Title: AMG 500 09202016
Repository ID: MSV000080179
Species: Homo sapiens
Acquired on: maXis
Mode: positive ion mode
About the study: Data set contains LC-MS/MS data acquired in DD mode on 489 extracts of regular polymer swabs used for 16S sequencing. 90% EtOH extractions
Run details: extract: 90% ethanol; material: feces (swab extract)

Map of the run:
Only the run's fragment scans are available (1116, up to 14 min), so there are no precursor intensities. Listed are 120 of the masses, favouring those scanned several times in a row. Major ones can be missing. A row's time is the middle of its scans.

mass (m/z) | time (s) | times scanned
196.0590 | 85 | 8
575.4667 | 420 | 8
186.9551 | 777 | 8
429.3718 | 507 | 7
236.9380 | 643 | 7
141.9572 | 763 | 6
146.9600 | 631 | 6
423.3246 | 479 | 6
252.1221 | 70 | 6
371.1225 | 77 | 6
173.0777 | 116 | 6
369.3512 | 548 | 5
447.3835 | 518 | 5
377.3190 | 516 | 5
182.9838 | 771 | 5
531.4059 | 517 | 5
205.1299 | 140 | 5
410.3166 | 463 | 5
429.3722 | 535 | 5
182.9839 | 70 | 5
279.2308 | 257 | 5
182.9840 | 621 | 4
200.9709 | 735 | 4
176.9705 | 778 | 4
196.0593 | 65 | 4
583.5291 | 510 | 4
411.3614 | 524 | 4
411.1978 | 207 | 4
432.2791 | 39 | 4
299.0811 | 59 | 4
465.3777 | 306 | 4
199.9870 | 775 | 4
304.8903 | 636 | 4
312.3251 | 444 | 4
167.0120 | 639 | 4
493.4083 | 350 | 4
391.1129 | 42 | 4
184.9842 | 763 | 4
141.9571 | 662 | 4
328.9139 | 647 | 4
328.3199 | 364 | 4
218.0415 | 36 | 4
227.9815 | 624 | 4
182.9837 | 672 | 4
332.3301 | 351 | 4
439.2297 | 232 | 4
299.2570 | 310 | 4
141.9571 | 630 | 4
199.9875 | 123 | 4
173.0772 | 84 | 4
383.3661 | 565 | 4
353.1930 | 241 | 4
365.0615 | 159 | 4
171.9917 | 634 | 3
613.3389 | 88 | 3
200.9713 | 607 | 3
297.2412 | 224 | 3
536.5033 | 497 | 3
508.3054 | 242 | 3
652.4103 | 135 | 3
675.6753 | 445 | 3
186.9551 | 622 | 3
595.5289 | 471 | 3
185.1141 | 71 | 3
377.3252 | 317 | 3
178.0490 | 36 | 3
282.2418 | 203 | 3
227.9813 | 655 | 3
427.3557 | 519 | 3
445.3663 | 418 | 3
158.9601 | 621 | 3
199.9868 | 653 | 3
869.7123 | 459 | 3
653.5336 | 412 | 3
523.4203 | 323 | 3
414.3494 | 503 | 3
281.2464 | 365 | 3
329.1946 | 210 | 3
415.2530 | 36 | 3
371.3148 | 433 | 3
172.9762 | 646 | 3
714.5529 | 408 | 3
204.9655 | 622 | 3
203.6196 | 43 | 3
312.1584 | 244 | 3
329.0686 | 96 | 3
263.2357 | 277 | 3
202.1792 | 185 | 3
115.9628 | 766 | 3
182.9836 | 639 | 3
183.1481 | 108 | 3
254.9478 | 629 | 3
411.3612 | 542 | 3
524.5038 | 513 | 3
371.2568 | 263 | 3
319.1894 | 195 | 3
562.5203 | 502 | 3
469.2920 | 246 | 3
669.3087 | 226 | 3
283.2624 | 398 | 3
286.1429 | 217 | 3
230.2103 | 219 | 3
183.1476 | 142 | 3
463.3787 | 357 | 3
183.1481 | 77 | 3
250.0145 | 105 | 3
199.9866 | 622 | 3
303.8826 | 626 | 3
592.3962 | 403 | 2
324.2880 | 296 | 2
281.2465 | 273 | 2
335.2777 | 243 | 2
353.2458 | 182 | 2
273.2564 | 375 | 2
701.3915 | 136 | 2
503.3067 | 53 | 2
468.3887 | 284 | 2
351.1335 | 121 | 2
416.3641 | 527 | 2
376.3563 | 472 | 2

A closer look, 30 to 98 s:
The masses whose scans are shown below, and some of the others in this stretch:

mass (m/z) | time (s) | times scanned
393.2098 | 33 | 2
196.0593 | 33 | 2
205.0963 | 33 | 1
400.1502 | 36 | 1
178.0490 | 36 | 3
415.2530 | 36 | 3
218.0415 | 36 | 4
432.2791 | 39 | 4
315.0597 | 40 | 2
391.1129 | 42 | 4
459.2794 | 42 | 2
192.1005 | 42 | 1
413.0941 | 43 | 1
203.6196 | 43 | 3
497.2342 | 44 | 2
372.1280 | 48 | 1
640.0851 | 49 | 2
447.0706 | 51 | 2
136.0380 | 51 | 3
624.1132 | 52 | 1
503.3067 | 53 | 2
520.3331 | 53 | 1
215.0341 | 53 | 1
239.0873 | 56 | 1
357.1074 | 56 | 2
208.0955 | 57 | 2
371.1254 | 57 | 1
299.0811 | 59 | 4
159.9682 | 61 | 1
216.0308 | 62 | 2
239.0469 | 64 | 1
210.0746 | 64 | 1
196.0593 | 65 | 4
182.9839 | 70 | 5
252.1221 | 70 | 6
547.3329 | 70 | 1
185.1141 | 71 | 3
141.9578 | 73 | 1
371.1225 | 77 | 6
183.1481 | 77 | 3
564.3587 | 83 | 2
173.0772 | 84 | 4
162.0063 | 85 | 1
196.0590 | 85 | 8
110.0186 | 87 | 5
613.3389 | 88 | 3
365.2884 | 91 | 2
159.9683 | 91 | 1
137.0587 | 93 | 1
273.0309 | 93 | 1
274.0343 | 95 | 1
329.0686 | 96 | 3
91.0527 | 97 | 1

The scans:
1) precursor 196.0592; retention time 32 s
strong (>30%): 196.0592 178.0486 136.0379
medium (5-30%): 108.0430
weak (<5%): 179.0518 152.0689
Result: Composition C9H10NO4+; not identified further.
Peaks: 108.0430: C6H6NO+ (C3H4O3 lost) | 136.0379: C7H6NO2+ (C2H4O2 lost) | 152.0689: C8H10NO2+ (CO2 lost) | 178.0486: C9H8NO3+ (H2O lost) | 196.0592: C9H10NO4+ (precursor)

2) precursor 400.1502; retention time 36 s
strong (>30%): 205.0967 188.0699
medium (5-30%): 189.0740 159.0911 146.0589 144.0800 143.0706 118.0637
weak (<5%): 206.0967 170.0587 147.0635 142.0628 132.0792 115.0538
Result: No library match. Formula: undetermined. Low-mass fragments fit 144.0800 C10H10N+, 118.0637 C8H8N+.

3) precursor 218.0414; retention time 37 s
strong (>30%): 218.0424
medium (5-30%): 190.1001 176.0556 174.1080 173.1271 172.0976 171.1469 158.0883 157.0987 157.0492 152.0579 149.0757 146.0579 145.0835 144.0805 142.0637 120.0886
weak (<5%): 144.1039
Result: Composition C9H9NNaO4+; not identified further. This ion alone may not settle the call.

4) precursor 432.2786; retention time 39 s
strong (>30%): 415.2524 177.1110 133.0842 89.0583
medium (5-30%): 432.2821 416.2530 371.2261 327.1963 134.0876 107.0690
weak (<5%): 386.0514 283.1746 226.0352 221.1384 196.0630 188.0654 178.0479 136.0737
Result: Likely Nonaethylene glycol, OCCOCCOCCOCCOCCOCCOCCOCCOCCO (C18H38O10, [M+NH4]+). Likely class: Organooxygen compounds.
Possible structures for C18H38O10 [M+NH4]+ (probability): Nonaethylene glycol, OCCOCCOCCOCCOCCOCCOCCOCCOCCO: 85% | not listed: 15%
Peaks: 89.0583: C4H9O2+ from *CCOCCO | 107.0690: C4H11O3+ from *OCCOCCO | 133.0842: C6H13O3+ from *CCOCCOCCO | 177.1110: C8H17O4+ from *CCOCCOCCOCCO | 178.0479: C9H8NO3+ | 283.1746: C12H27O7+ from *OCCOCCOCCOCCOCCOCCO | 371.2261: C16H35O9+ from *OCCOCCOCCOCCOCCOCCOCCOCCO | 415.2524: C18H39O10+ (NH3 lost) | 432.2821: C18H42NO10+ (precursor)

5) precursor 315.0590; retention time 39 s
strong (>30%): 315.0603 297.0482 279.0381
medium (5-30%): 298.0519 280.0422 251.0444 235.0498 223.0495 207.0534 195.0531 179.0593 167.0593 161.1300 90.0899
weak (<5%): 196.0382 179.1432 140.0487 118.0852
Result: C15H11N2O6+; most likely C15H10N2O6 as [M+H]+. No structure assigned.
Peaks: 140.0487: C10H6N+ | 167.0593: C11H7N2+ | 179.0593: C12H7N2+ | 195.0531: C12H7N2O+ | 207.0534: C13H7N2O+ | 223.0495: C13H7N2O2+ (C2H4O4 lost) | 297.0482: C15H9N2O5+ (H2O lost) | 315.0603: C15H11N2O6+ (precursor)

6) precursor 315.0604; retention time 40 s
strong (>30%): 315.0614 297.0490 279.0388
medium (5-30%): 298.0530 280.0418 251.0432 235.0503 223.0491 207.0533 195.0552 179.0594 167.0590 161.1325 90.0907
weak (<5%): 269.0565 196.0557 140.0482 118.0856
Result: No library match. Formula: undetermined. Precursor loses H2O to 297.0490, 2 H2O to 279.0388. Low-mass fragments fit 90.0907 C4H12NO+.

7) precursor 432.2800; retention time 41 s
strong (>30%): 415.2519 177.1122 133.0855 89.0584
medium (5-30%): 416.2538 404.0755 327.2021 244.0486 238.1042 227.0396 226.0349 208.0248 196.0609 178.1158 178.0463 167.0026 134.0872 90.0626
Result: Best ion formula, uncertain: C18H42NO10+. A better scan would help confirm this.
Peaks: 89.0584: C4H9O2+ | 133.0855: C6H13O3+ | 227.0396: C6H11O9+ | 327.2021: C17H29NO5+• | 415.2519: C18H39O10+ (NH3 lost)

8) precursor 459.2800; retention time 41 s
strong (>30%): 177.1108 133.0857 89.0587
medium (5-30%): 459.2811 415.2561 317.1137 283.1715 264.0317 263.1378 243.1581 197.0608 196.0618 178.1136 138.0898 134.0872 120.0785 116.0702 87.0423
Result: [M+H]+ of C20H42O11; best candidate, uncertain: decaethylene glycol, OCCOCCOCCOCCOCCOCCOCCOCCOCCOCCO. Likely class: Organooxygen compounds.
Possible structures for C20H42O11 [M+H]+ (probability): decaethylene glycol, OCCOCCOCCOCCOCCOCCOCCOCCOCCOCCO: 66% | not listed: 34%
Peaks: 87.0423: C4H7O2+ | 89.0587: C4H9O2+ | 133.0857: C6H13O3+ | 177.1108: C8H17O4+ | 243.1581: C13H23O4+ | 283.1715: C12H27O7+ | 459.2811: C20H43O11+ (precursor)

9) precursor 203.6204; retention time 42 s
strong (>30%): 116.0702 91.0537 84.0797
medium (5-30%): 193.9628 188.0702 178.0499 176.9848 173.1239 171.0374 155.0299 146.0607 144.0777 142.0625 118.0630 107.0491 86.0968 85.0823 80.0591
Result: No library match. Formula: undetermined.

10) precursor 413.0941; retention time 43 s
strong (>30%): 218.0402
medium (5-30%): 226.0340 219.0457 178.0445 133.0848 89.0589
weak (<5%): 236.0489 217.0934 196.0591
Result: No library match. Candidate ion formulas, none certain: C16H21N4O5S2+ 0.09. Low-mass fragments fit 89.0589 C4H9O2+.

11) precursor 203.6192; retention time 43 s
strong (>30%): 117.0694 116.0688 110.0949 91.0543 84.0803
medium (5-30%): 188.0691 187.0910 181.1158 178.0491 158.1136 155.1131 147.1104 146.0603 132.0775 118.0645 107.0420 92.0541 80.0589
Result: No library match. Formula: undetermined.

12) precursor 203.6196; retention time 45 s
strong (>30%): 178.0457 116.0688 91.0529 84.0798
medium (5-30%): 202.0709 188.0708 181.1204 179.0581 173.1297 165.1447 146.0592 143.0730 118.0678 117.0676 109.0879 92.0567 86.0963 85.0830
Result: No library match. Formula: undetermined.

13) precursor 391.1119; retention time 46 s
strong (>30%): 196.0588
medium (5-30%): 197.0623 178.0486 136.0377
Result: Composition C18H19N2O8+; not identified further. Likely class: Benzene and substituted derivatives.
Peaks: 136.0377: C7H6NO2+ | 178.0486: C9H8NO3+ | 196.0588: C9H10NO4+

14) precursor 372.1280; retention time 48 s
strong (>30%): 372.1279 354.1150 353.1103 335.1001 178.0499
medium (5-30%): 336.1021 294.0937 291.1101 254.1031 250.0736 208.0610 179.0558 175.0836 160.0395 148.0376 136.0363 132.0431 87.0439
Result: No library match. Formula: undetermined. Precursor loses H2O to 354.1150. Low-mass fragments fit 87.0439 C4H7O2+.

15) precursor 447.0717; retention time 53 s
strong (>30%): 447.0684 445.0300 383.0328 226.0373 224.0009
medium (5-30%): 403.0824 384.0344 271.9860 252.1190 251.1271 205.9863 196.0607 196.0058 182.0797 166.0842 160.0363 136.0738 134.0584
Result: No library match. Formula: undetermined. Precursor loses CO2 to 403.0824.

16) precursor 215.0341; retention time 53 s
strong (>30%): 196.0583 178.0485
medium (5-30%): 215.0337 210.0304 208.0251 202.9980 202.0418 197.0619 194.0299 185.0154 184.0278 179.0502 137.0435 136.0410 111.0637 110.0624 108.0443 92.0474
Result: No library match. Formula: undetermined. Low-mass fragments fit 108.0443 C6H6NO+.

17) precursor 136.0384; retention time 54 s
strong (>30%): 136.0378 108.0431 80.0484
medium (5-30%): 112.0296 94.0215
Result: C7H6NO2+; most likely C7H5NO2 as [M+H]+. No structure assigned.
Peaks: 80.0484: C5H6N+ (C2O2 lost) | 108.0431: C6H6NO+ (CO lost) | 136.0378: C7H6NO2+ (precursor)

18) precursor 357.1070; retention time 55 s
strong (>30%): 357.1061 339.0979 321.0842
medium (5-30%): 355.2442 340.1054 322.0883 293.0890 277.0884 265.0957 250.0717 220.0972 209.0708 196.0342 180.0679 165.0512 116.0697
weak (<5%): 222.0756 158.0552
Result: C18H17N2O6+; most likely C18H16N2O6 as [M+H]+. No structure assigned.

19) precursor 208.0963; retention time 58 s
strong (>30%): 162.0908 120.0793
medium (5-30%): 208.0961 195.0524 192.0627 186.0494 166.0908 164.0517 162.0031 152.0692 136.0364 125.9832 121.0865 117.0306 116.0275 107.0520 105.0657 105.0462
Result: C11H14NO3+; most likely C11H13NO3 as [M+H]+. No structure assigned.
Possible structures for C11H13NO3 [M+H]+ (probability): N-acetylphenylalanine, CC(=O)NC(Cc1ccccc1)C(=O)O: 26% | not listed: 74%
Peaks: 120.0793: C8H10N+ (C3H4O3 lost) | 152.0692: C8H10NO2+ (C3H4O lost) | 162.0908: C10H12NO+ (CH2O2 lost) | 192.0627: C10H10NO3+ (CH4 lost) | 208.0961: C11H14NO3+ (precursor)

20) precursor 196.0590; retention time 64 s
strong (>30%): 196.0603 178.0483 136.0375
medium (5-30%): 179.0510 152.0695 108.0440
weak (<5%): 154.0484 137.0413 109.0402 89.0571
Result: Likely N-Acetyl Mesalazine, CC(=O)Nc1ccc(O)c(C(=O)O)c1 (C9H9NO4, [M+H]+). Likely class: Benzene and substituted derivatives.
Possible structures for C9H9NO4 [M+H]+ (probability): N-Acetyl Mesalazine, CC(=O)Nc1ccc(O)c(C(=O)O)c1: 78% | not listed: 22%
Peaks: 108.0440: C6H6NO+ (C3H4O3 lost) | 136.0375: C7H6NO2+ (C2H4O2 lost) | 152.0695: C8H10NO2+ (CO2 lost) | 154.0484: C7H8NO3+ (C2H2O lost) | 178.0483: C9H8NO3+ (H2O lost) | 196.0603: C9H10NO4+ (precursor)

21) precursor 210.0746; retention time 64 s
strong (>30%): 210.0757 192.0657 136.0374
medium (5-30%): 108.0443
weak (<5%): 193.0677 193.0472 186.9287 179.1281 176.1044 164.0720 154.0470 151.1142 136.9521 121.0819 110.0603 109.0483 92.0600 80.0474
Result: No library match. Formula: undetermined. Low-mass fragments fit 110.0603 C6H8NO+, 108.0443 C6H6NO+.

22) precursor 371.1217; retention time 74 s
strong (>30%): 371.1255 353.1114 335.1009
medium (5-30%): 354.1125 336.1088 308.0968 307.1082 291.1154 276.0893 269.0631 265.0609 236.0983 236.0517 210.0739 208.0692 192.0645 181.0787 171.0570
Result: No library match. Formula: undetermined. Precursor loses H2O to 353.1114, 2 H2O to 335.1009.

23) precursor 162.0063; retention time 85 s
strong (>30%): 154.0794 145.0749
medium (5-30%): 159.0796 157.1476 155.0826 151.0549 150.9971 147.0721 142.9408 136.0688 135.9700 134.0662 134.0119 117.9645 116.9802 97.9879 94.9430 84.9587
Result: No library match. Formula: undetermined. Precursor loses CO to 134.0119.

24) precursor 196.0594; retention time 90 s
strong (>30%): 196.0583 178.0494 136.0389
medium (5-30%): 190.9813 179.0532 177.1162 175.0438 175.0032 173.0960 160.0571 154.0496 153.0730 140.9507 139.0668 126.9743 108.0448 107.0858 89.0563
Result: [M+H]+ of C9H9NO4; best candidate, uncertain: N-Acetyl Mesalazine, CC(=O)Nc1ccc(O)c(C(=O)O)c1.

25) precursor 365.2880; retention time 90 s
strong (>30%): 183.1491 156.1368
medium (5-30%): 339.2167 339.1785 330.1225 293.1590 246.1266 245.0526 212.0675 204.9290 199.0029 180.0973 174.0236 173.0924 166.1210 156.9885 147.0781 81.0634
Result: Best ion formula, uncertain: C20H37N4O2+. A better scan would help confirm this.

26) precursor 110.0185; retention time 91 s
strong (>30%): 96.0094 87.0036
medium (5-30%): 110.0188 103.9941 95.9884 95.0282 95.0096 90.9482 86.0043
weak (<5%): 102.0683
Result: Likely inorganic or metal-containing ion. A better scan would help confirm this.

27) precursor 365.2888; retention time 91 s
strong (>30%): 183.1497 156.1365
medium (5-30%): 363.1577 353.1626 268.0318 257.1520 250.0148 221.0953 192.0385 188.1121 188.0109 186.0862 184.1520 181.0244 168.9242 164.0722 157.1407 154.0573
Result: Composition C20H37N4O2+; not identified further. A better scan would help confirm this.

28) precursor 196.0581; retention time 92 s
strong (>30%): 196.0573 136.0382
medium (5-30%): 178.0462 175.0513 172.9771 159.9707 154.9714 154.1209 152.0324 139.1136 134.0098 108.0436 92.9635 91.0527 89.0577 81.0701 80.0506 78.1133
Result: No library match. Formula: undetermined. Precursor loses H2O to 178.0462.

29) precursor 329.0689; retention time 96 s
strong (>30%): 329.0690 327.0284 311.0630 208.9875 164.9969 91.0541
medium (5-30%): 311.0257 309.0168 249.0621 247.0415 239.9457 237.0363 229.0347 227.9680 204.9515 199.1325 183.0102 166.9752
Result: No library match. Formula: undetermined. Precursor loses C6H10O4 to 183.0102. Low-mass fragments fit 91.0541 C7H7+. Often a marker: 91.0541 (benzyl or tropylium); isomers are possible.

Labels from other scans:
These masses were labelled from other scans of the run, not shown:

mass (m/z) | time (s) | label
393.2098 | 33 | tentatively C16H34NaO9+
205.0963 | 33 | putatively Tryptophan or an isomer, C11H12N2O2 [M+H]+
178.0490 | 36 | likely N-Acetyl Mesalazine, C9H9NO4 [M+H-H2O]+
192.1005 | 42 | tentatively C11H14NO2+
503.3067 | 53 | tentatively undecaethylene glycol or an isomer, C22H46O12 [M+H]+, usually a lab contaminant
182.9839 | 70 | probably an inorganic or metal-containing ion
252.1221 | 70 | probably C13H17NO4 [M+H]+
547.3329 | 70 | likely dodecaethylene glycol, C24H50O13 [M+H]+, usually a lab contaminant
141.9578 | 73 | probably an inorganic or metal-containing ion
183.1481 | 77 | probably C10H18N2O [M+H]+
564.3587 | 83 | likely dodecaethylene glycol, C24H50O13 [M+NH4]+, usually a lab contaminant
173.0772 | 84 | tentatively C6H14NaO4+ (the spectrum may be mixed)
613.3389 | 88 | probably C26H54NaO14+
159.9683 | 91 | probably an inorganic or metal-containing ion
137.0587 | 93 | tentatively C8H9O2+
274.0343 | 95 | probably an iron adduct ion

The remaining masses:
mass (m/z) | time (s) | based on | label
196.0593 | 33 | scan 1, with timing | probably [M+H]+ of the molecule that gives 178.0490 (likely N-Acetyl Mesalazine)
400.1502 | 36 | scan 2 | unknown
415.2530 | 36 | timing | probably [M+H]+ of the molecule that gives 432.2791 (likely Nonaethylene glycol), usually a lab contaminant
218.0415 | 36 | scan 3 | probably C9H9NNaO4+
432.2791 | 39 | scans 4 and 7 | likely Nonaethylene glycol, C18H38O10 [M+NH4]+, usually a lab contaminant
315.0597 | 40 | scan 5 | probably C15H10N2O6 [M+H]+
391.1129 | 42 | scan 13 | C18H19N2O8+
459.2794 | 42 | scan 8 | tentatively decaethylene glycol, C20H42O11 [M+H]+, usually a lab contaminant
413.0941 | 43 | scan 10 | unknown
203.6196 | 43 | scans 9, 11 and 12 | unknown
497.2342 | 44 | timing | probably [M+K]+ of the molecule that gives 459.2794 (tentatively decaethylene glycol), usually a lab contaminant
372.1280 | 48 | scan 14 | unknown
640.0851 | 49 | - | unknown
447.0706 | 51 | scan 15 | unknown
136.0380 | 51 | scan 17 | probably C7H5NO2 [M+H]+
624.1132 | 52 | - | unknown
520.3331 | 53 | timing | probably [M+NH4]+ of the molecule that gives 503.3067 (tentatively undecaethylene glycol or an isomer), usually a lab contaminant
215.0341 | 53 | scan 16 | unknown
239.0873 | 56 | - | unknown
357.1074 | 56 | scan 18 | probably C18H16N2O6 [M+H]+
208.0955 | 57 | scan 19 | probably C11H13NO3 [M+H]+
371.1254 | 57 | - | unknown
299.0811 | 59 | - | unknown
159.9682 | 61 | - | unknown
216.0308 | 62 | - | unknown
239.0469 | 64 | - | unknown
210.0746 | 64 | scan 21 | unknown
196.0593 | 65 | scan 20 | likely N-Acetyl Mesalazine, C9H9NO4 [M+H]+
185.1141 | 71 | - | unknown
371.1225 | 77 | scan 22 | unknown
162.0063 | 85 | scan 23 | unknown
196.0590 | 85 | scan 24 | tentatively N-Acetyl Mesalazine, C9H9NO4 [M+H]+
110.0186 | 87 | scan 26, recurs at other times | probably an inorganic or metal-containing ion (perhaps background, or a peak's tail)
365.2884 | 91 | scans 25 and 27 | tentatively C20H37N4O2+
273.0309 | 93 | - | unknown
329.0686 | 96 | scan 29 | unknown
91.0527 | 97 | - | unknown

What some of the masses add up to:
- At 36 s, 2 masses probably come from one molecule, likely N-Acetyl Mesalazine (C9H9NO4): 178.0490 [M+H-H2O]+ and 196.0593 [M+H]+.
- At 39 s, 2 masses probably come from one molecule, likely Nonaethylene glycol (C18H38O10), usually a lab contaminant: 432.2791 [M+NH4]+ and 415.2530 [M+H]+.
- At 42 s, 2 masses probably come from one molecule, tentatively decaethylene glycol (C20H42O11), usually a lab contaminant: 459.2794 [M+H]+ and 497.2342 [M+K]+.
- At 53 s, 2 masses probably come from one molecule, tentatively undecaethylene glycol or an isomer (C22H46O12), usually a lab contaminant: 503.3067 [M+H]+ and 520.3331 [M+NH4]+.